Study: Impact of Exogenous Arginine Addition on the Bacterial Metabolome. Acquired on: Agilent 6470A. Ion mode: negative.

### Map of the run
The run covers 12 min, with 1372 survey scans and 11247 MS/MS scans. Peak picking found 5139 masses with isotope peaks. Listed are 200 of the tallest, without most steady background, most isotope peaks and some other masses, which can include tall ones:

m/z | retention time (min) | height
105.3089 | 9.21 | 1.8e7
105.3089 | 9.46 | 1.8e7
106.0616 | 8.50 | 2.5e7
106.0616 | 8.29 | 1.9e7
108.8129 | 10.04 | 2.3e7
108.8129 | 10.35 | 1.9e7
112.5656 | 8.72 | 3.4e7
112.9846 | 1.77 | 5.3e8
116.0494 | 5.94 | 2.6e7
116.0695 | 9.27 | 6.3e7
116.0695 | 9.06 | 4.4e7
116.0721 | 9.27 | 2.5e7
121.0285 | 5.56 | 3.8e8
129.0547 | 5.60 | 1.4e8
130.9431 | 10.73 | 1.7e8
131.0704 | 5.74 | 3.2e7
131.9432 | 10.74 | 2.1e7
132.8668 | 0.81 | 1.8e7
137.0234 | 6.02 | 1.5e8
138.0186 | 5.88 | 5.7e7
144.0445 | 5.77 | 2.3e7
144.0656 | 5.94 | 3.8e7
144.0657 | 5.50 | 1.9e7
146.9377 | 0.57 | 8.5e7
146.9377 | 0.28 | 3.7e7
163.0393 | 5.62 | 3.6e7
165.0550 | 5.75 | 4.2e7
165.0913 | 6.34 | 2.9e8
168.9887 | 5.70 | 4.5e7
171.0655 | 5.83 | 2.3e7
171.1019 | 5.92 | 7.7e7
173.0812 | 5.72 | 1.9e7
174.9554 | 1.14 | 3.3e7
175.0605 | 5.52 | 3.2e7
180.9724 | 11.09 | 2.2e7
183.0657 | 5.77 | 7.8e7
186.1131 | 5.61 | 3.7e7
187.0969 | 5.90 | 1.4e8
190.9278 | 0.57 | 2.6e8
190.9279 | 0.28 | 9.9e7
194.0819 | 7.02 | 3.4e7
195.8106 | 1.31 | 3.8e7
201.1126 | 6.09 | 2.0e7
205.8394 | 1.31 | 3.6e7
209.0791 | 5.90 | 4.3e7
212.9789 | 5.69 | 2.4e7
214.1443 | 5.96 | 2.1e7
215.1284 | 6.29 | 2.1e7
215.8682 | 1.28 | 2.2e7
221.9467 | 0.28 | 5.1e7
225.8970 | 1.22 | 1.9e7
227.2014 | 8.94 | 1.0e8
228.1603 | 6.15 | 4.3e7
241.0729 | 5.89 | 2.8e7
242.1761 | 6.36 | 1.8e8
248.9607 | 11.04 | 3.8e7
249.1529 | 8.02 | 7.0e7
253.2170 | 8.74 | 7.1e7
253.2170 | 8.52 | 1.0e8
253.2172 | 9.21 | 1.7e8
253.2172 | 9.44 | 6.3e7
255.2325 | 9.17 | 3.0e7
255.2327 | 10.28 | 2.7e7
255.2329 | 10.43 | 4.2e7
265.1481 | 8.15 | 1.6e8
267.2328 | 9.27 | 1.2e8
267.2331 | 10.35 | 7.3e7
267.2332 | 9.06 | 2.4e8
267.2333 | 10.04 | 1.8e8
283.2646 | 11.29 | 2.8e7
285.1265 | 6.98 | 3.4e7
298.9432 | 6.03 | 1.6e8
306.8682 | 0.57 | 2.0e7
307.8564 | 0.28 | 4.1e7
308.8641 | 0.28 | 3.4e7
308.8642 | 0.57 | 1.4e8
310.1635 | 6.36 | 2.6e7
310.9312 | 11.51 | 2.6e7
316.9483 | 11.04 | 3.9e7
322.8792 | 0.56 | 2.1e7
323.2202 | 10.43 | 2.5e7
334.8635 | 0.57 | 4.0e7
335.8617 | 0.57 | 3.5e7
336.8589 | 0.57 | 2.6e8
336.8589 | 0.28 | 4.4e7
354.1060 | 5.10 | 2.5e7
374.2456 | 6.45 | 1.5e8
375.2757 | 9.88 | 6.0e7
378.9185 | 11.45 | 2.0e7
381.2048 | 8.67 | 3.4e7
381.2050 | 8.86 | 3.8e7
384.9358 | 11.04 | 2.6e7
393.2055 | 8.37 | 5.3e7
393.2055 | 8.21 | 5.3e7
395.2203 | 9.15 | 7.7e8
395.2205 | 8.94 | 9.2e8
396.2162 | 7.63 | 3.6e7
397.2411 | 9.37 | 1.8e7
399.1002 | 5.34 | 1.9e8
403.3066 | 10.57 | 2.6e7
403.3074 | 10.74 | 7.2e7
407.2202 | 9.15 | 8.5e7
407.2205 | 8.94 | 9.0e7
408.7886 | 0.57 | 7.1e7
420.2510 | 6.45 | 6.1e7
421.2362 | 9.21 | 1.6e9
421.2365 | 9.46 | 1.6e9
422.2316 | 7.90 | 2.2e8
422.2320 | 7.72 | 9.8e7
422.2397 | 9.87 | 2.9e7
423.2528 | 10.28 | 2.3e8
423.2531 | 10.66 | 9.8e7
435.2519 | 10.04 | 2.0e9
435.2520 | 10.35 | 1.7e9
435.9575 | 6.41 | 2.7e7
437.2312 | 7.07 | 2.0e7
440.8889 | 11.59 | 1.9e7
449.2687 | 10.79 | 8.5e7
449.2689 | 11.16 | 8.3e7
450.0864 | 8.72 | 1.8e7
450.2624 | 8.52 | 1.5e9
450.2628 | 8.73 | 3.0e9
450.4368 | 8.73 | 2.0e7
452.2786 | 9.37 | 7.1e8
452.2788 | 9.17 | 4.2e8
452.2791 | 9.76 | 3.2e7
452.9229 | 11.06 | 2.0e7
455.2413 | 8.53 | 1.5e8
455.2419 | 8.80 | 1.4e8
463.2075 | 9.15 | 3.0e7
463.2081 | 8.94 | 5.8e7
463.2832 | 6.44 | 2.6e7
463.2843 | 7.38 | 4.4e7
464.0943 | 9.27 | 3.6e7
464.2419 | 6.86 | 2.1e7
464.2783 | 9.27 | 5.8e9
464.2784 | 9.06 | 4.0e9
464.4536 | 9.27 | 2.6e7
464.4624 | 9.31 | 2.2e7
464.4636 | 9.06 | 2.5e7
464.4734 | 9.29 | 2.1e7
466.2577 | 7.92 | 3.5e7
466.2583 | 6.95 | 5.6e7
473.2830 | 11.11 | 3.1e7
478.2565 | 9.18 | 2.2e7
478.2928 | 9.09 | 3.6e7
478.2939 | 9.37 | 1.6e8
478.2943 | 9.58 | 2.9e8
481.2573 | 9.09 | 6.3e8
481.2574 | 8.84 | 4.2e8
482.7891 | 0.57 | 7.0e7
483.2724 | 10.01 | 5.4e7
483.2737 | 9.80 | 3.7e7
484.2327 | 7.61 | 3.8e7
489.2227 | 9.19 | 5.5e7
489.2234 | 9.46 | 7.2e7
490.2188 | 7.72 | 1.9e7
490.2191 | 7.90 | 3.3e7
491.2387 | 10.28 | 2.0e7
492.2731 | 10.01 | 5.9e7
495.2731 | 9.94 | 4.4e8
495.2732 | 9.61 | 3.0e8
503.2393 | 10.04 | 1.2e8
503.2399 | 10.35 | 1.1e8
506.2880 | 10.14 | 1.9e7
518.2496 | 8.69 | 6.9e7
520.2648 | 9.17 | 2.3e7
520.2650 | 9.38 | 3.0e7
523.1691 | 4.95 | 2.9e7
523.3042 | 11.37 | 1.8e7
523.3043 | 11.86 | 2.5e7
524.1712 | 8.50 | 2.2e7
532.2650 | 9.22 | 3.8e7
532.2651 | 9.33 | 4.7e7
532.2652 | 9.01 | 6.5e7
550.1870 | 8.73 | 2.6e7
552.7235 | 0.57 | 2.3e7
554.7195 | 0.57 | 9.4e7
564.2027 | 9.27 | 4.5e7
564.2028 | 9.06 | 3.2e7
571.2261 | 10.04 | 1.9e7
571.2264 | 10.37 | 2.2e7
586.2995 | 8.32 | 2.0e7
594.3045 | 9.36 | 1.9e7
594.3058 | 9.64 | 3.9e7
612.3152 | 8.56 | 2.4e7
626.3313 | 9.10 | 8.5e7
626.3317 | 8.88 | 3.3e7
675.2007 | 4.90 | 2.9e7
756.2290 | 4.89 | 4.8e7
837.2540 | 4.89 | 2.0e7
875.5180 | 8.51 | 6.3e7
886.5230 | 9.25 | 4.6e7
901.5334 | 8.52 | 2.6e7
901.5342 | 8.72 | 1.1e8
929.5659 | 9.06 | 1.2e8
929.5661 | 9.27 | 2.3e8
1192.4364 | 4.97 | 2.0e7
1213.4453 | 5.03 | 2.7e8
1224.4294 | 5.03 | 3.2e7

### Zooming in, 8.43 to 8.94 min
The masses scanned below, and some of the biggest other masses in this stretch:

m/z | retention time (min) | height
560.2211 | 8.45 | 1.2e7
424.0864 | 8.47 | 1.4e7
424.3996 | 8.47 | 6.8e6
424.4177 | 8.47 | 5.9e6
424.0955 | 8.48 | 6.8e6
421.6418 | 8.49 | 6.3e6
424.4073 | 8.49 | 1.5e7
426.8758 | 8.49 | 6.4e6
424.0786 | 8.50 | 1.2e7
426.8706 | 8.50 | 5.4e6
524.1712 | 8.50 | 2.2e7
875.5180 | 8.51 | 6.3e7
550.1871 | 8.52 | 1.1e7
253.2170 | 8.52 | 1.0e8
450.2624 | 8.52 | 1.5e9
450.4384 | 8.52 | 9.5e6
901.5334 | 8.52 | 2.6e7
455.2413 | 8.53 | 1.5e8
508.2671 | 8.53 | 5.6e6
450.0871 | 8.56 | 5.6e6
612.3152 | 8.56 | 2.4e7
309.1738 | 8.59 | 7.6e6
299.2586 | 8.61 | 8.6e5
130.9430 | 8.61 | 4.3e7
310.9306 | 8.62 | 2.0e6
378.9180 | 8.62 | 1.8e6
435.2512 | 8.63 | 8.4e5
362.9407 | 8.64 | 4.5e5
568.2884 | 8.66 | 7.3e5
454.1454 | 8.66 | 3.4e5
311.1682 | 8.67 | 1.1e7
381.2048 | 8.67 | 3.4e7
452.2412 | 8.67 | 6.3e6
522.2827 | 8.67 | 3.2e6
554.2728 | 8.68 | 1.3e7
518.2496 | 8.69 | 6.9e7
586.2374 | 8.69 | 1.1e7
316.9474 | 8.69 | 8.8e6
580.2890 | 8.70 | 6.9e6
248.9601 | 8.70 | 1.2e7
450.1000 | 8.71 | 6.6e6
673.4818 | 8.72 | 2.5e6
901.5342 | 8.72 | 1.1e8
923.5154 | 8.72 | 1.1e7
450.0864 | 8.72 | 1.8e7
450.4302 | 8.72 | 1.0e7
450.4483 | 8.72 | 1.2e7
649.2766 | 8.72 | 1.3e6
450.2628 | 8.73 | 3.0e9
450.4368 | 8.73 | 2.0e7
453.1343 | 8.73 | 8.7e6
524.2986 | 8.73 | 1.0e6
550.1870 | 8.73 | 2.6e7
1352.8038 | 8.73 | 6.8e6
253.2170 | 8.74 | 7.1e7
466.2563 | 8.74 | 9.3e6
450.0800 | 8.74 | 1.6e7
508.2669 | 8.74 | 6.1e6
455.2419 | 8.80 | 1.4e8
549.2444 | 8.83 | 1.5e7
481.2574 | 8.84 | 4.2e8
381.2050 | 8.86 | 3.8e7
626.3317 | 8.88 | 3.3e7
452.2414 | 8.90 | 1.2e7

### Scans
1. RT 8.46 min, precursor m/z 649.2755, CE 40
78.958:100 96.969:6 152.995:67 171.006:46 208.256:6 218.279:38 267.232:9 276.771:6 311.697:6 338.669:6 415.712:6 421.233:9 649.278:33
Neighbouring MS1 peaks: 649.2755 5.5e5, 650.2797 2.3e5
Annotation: Formula candidates: C33H46O11P-, score 0.39. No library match.

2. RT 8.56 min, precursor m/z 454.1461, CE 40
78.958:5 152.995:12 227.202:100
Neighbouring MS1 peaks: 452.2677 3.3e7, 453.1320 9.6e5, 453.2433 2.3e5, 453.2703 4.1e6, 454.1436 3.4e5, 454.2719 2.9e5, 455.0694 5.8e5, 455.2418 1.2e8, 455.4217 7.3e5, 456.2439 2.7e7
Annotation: Formula candidates: C17H29NO11P-, score 0.31. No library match.

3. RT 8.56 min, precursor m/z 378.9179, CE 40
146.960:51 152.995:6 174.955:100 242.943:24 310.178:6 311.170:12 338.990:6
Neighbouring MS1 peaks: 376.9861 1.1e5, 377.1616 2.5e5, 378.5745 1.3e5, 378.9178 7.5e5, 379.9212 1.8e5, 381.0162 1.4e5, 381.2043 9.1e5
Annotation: Reads as inorganic or metal-containing ion.

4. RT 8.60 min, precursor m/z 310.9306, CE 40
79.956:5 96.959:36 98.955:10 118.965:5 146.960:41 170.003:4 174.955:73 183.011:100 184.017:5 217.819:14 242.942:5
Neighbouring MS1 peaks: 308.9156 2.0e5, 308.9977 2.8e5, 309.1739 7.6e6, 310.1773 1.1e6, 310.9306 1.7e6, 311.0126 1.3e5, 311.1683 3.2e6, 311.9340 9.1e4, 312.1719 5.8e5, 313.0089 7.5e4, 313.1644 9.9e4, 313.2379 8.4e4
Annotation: Reads as inorganic or metal-containing ion. This scan alone may not settle the call. The spectrum may be mixed.

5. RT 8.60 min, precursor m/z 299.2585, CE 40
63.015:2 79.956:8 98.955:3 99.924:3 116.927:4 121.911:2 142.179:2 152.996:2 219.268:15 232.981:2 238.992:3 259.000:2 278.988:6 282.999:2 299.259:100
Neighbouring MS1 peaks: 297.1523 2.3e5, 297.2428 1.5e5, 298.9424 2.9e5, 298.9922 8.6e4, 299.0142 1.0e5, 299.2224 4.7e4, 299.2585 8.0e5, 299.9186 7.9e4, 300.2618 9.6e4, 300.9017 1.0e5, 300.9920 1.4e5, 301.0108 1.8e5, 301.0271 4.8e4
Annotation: Ion formula probably C18H35O3-.

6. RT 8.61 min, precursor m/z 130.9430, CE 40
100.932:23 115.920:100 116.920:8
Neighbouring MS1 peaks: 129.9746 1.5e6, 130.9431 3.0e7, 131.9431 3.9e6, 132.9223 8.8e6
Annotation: Reads as inorganic or metal-containing ion.

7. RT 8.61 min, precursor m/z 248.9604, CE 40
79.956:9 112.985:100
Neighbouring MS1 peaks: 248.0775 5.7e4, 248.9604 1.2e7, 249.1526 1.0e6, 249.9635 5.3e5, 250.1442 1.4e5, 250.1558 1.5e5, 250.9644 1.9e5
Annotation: The ion is C10H2O6P-. Possibly formed in the source. Much of the strong signal is not assigned to this ion.

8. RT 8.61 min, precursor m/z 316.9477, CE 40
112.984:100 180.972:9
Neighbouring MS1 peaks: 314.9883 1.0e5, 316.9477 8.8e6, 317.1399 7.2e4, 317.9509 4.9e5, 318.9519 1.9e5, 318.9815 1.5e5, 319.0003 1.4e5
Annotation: The ion is C13H2O8P-. Possibly formed in the source. Much of the strong signal is not assigned to this ion.

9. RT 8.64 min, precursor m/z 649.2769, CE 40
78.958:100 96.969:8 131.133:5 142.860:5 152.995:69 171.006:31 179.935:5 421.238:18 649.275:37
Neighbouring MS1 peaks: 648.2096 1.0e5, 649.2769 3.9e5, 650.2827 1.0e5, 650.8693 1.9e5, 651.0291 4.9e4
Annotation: Formula candidates: C33H46O11P-, score 0.54. If C33H46O11P-: assigned ions: 421.238 C27H33O4-, 171.006 C3H8O6P-, 152.995 C3H6O5P-, 96.969 H2O4P-, 78.958 O3P-. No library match.

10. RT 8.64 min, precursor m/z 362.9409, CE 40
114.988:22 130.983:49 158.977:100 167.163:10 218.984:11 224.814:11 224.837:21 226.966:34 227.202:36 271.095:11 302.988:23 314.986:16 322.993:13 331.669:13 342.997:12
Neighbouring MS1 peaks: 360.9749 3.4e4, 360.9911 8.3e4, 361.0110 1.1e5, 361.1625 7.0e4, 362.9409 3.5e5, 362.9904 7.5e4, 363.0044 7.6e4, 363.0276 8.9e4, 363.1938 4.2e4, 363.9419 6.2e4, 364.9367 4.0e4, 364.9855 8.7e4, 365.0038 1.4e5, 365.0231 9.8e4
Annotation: Reads as inorganic or metal-containing ion.

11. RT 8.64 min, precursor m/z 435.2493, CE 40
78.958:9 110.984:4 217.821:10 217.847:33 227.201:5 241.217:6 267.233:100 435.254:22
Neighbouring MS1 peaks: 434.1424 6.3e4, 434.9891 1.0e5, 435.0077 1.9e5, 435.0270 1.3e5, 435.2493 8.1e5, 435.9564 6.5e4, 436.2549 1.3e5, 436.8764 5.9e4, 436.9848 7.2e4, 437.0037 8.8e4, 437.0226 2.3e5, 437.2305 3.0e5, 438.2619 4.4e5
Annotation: Likely the lipid LPA 18:1 (C21H41O7P, [M-H]-). This scan alone may not settle the call.
Fragment ions: m/z 435.254 C21H40O7P- precursor; m/z 267.233 C17H31O2-; m/z 227.201 C14H27O2-; m/z 110.984 CH4O4P-; m/z 78.958 O3P-

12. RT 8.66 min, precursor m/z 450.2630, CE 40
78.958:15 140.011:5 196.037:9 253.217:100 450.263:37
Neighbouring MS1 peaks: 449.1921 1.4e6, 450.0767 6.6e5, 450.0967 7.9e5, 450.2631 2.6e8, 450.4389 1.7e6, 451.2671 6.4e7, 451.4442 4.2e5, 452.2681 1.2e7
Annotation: Fragments are those of a lysophosphatidylethanolamine. Mass fits LPE 16:1, C21H42NO7P, as [M-H]-.
Fragment ions: m/z 450.263 C21H41NO7P- precursor; m/z 196.037 C5H11NO5P-; m/z 140.011 C2H7NO4P-; m/z 78.958 O3P-

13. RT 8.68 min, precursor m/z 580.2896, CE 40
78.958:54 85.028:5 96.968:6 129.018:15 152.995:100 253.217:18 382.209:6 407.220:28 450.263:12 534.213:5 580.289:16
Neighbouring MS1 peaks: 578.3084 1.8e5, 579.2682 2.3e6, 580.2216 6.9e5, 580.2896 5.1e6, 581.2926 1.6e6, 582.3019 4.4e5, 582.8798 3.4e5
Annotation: Ion C26H47NO11P-, likely [M-H]- of C26H48NO11P; structure open. Class: Glycerophospholipids.
Fragment ions: m/z 580.289 C26H47NO11P- precursor; m/z 407.220 C19H36O7P-; m/z 152.995 C3H6O5P-; m/z 129.018 C5H5O4-; m/z 96.968 H2O4P-; m/z 85.028 C4H5O2-; m/z 78.958 O3P-

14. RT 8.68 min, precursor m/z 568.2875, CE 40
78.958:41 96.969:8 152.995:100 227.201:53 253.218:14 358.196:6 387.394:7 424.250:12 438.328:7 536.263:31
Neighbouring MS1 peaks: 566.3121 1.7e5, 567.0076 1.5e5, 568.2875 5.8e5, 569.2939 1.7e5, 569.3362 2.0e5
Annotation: The ion is C25H47NO11P-. Class: Glycerophospholipids.
Fragment ions: m/z 358.196 C14H33NO7P-; m/z 227.201 C14H27O2-; m/z 152.995 C3H6O5P-; m/z 96.969 H2O4P-; m/z 78.958 O3P-

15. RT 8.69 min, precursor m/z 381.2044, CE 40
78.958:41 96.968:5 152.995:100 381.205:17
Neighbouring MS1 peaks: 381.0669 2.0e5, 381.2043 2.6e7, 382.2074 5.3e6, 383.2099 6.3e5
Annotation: The ion is C17H34O7P-. Class: Glycerophospholipids.
Fragment ions: m/z 381.205 C17H34O7P- precursor; m/z 152.995 C3H6O5P-; m/z 96.968 H2O4P-; m/z 78.958 O3P-

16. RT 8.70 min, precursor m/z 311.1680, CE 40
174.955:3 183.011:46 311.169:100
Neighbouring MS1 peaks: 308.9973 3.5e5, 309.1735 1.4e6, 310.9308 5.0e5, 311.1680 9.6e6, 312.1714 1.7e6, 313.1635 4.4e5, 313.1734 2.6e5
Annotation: Ion C17H27O3S-, likely [M-H]- of C17H28O3S; structure open. Class: Benzene and substituted derivatives.
Structure candidates for C17H28O3S [M-H]-, most likely first: 4-undecan-3-ylbenzenesulfonic acid, CCCCCCCCC(CC)c1ccc(S(=O)(=O)O)cc1, p=13%; 4-undecan-6-ylbenzenesulfonic acid, CCCCCC(CCCCC)c1ccc(S(=O)(=O)O)cc1, p=11%; C11-LAS, CCCCCCC(CCCC)c1ccc(S(=O)(=O)O)cc1, p=7%; 4-undecan-2-ylbenzenesulfonic acid, CCCCCCCCCC(C)c1ccc(S(=O)(=O)O)cc1, p=7%; none of these, p=62%
Fragment ions: m/z 311.169 C17H27O3S- precursor; m/z 183.011 C8H7O3S-

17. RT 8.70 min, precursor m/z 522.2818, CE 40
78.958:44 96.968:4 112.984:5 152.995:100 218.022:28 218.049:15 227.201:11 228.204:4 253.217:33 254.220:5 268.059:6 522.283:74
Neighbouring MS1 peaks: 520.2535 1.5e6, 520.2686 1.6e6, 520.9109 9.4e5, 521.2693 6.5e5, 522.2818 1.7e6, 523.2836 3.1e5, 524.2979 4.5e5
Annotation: Lipid LPS 18:1 (C24H46NO9P, [M-H]-); chains and positions are not fixed.
Fragment ions: m/z 522.283 C24H45NO9P- precursor; m/z 253.217 C16H29O2-; m/z 227.201 C14H27O2-; m/z 218.022 C7H9NO5P-; m/z 152.995 C3H6O5P-; m/z 96.968 H2O4P-; m/z 78.958 O3P-

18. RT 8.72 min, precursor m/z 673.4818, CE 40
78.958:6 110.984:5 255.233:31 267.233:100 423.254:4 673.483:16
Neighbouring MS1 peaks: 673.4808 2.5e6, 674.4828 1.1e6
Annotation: Ion C37H70O8P-, likely [M-H]- of C37H71O8P; structure open. Class: Glycerophospholipids.
Structure candidates for C37H71O8P [M-H]-, most likely first: CCCCCCCC=CCCCCCCCC(=O)OC(COC(=O)CCCCCCCCCCCCCCC)COP(=O)(O)OC, p=16%; none of these, p=84%
Fragment ions: m/z 673.483 C37H70O8P- precursor; m/z 267.233 C17H31O2-; m/z 255.233 C16H31O2-; m/z 110.984 CH4O4P-; m/z 78.958 O3P-

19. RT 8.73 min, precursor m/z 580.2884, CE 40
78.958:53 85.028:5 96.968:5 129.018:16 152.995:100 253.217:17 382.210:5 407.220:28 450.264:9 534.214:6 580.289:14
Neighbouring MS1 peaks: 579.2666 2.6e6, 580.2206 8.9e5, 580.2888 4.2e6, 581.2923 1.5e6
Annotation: Ion C26H47NO11P-, likely [M-H]- of C26H48NO11P; structure open. Class: Glycerophospholipids.
Fragment ions: m/z 580.289 C26H47NO11P- precursor; m/z 407.220 C19H36O7P-; m/z 253.217 C16H29O2-; m/z 152.995 C3H6O5P-; m/z 129.018 C5H5O4-; m/z 96.968 H2O4P-; m/z 85.028 C4H5O2-; m/z 78.958 O3P-

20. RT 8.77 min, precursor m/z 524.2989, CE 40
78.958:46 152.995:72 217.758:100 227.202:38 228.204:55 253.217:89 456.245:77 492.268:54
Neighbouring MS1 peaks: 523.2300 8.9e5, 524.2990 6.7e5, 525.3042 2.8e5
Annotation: Ion formula probably C24H47NO9P-. Class: Glycerophospholipids. Another ion of the same compound would help confirm this.
Fragment ions: m/z 492.268 C23H43NO8P-; m/z 253.217 C16H29O2-; m/z 152.995 C3H6O5P-; m/z 78.958 O3P-

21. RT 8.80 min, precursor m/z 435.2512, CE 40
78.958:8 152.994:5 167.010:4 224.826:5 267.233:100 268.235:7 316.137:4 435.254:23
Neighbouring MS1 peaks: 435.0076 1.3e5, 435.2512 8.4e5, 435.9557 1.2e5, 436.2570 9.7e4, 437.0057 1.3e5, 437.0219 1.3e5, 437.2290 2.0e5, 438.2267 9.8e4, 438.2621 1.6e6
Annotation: Lipid LPA 18:1 (C21H41O7P, [M-H]-); chains and positions are not fixed.
Fragment ions: m/z 435.254 C21H40O7P- precursor; m/z 267.233 C17H31O2-; m/z 167.010 C4H8O5P-; m/z 152.994 C3H6O5P-; m/z 78.958 O3P-

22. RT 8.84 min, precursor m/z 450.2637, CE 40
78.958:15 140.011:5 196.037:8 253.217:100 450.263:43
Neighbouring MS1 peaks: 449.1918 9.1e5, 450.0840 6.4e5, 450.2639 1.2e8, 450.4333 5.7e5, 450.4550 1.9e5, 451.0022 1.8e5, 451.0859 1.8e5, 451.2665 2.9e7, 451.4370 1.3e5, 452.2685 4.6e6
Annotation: Lipid: LPE 16:1 (C21H42NO7P, [M-H]-).
Fragment ions: m/z 450.263 C21H41NO7P- precursor; m/z 196.037 C5H11NO5P-; m/z 140.011 C2H7NO4P-; m/z 78.958 O3P-

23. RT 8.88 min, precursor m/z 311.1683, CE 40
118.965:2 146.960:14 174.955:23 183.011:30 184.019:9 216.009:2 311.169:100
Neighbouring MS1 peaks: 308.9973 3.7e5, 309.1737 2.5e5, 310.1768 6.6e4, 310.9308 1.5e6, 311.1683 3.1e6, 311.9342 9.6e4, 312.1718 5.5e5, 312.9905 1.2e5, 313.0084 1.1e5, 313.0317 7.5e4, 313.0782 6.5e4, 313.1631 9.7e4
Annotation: Ion C17H27O3S-, likely [M-H]- of C17H28O3S; structure open. Class: Benzene and substituted derivatives.
Structure candidates for C17H28O3S [M-H]-, most likely first: 4-undecan-3-ylbenzenesulfonic acid, CCCCCCCCC(CC)c1ccc(S(=O)(=O)O)cc1, p=12%; 4-undecan-6-ylbenzenesulfonic acid, CCCCCC(CCCCC)c1ccc(S(=O)(=O)O)cc1, p=11%; 4-undecan-2-ylbenzenesulfonic acid, CCCCCCCCCC(C)c1ccc(S(=O)(=O)O)cc1, p=6%; C11-LAS, CCCCCCC(CCCC)c1ccc(S(=O)(=O)O)cc1, p=5%; none of these, p=66%
Fragment ions: m/z 311.169 C17H27O3S- precursor; m/z 184.019 C8H8O3S-•; m/z 183.011 C8H7O3S-

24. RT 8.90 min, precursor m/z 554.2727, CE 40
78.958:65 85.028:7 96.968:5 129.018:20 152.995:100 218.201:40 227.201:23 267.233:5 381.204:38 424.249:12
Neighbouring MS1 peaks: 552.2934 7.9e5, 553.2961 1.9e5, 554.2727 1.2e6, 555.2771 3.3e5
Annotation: The ion is C24H45NO11P-. Class: Glycerophospholipids.
Fragment ions: m/z 381.204 C17H34O7P-; m/z 227.201 C14H27O2-; m/z 152.995 C3H6O5P-; m/z 129.018 C5H5O4-; m/z 96.968 H2O4P-; m/z 85.028 C4H5O2-; m/z 78.958 O3P-

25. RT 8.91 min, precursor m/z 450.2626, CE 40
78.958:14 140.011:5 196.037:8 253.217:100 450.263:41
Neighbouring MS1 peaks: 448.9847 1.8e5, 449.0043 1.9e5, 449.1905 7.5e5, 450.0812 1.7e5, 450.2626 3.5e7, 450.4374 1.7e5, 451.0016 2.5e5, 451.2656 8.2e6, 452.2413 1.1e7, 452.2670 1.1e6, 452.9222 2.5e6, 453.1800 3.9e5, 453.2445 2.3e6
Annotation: [M-H]- of LPE 16:1, C21H42NO7P (rule-based lipid annotation).
Fragment ions: m/z 450.263 C21H41NO7P- precursor; m/z 196.037 C5H11NO5P-; m/z 140.011 C2H7NO4P-; m/z 78.958 O3P-

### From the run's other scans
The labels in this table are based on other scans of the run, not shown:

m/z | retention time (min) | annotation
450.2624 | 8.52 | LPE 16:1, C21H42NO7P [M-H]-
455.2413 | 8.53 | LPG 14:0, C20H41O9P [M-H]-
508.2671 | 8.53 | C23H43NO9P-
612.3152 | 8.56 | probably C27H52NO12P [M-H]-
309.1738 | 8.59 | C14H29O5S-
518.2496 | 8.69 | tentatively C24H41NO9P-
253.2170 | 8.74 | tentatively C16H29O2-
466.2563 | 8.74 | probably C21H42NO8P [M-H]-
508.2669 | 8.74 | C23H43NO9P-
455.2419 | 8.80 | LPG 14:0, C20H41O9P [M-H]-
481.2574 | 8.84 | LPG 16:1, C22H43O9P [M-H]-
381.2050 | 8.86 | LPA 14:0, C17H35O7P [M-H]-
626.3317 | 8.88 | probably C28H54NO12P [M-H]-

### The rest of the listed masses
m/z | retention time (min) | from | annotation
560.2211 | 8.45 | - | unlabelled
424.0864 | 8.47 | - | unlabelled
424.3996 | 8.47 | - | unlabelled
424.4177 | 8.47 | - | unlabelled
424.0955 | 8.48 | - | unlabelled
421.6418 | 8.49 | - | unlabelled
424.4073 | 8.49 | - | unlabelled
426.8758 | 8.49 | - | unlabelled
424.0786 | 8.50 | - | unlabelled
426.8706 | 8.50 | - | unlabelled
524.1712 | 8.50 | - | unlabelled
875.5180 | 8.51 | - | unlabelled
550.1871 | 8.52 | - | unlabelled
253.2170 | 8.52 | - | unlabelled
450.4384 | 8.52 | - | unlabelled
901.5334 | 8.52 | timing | probably [2M-H]- of the molecule that gives 450.2624 (LPE 16:1)
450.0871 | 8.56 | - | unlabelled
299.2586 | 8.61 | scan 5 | tentatively C18H35O3-
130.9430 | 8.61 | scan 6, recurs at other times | probably an inorganic or metal-containing ion (perhaps background, or a peak's tail)
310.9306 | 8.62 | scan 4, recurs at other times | probably an inorganic or metal-containing ion (perhaps background, or a peak's tail)
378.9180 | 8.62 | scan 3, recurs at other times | probably an inorganic or metal-containing ion (perhaps background, or a peak's tail)
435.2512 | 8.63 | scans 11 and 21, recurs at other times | likely LPA 18:1, C21H41O7P [M-H]- (perhaps background, or a peak's tail)
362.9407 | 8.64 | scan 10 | probably an inorganic or metal-containing ion
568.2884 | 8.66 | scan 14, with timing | probably [M+HCOO]- of the molecule that gives 522.2827 (LPS 18:1)
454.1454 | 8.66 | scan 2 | unlabelled
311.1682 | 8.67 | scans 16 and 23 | probably C17H28O3S [M-H]-
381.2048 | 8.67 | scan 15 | C17H34O7P-
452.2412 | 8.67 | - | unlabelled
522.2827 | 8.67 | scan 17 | LPS 18:1, C24H46NO9P [M-H]-
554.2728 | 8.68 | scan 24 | C24H45NO11P-
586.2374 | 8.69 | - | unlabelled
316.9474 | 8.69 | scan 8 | probably C13H2O8P- (the spectrum may be mixed)
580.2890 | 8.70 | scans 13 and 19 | probably C26H48NO11P [M-H]-
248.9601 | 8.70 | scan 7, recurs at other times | probably C10H2O6P- (the spectrum may be mixed) (perhaps background, or a peak's tail)
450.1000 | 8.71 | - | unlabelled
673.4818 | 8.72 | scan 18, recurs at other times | probably C37H71O8P [M-H]- (perhaps background, or a peak's tail)
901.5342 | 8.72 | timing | probably [2M-H]- of the molecule that gives 450.2628 (LPE 16:1)
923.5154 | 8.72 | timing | probably [2M+Na-2H]- of the molecule that gives 450.2628 (LPE 16:1)
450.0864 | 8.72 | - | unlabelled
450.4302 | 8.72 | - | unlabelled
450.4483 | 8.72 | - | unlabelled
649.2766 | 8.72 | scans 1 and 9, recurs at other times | unlabelled (perhaps background, or a peak's tail)
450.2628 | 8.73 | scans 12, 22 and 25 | LPE 16:1, C21H42NO7P [M-H]-
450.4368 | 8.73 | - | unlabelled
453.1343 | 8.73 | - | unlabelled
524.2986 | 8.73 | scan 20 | tentatively C24H47NO9P-
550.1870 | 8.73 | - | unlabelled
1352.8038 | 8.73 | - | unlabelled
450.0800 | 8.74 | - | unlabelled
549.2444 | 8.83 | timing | probably [M-H+HCOONa]- of the molecule that gives 481.2574 (LPG 16:1)
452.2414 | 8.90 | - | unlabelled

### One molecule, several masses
- At 8.52 min, 2 masses probably come from one molecule, LPE 16:1 (C21H42NO7P): 450.2624 [M-H]- and 901.5334 [2M-H]-.
- At 8.67 min, 2 masses probably come from one molecule, LPS 18:1 (C24H46NO9P): 522.2827 [M-H]- and 568.2884 [M+HCOO]-.
- At 8.73 min, 3 masses probably come from one molecule, LPE 16:1 (C21H42NO7P): 450.2628 [M-H]-, 901.5342 [2M-H]- and 923.5154 [2M+Na-2H]-.
- At 8.84 min, 2 masses probably come from one molecule, LPG 16:1 (C22H43O9P): 481.2574 [M-H]- and 549.2444 [M-H+HCOONa]-.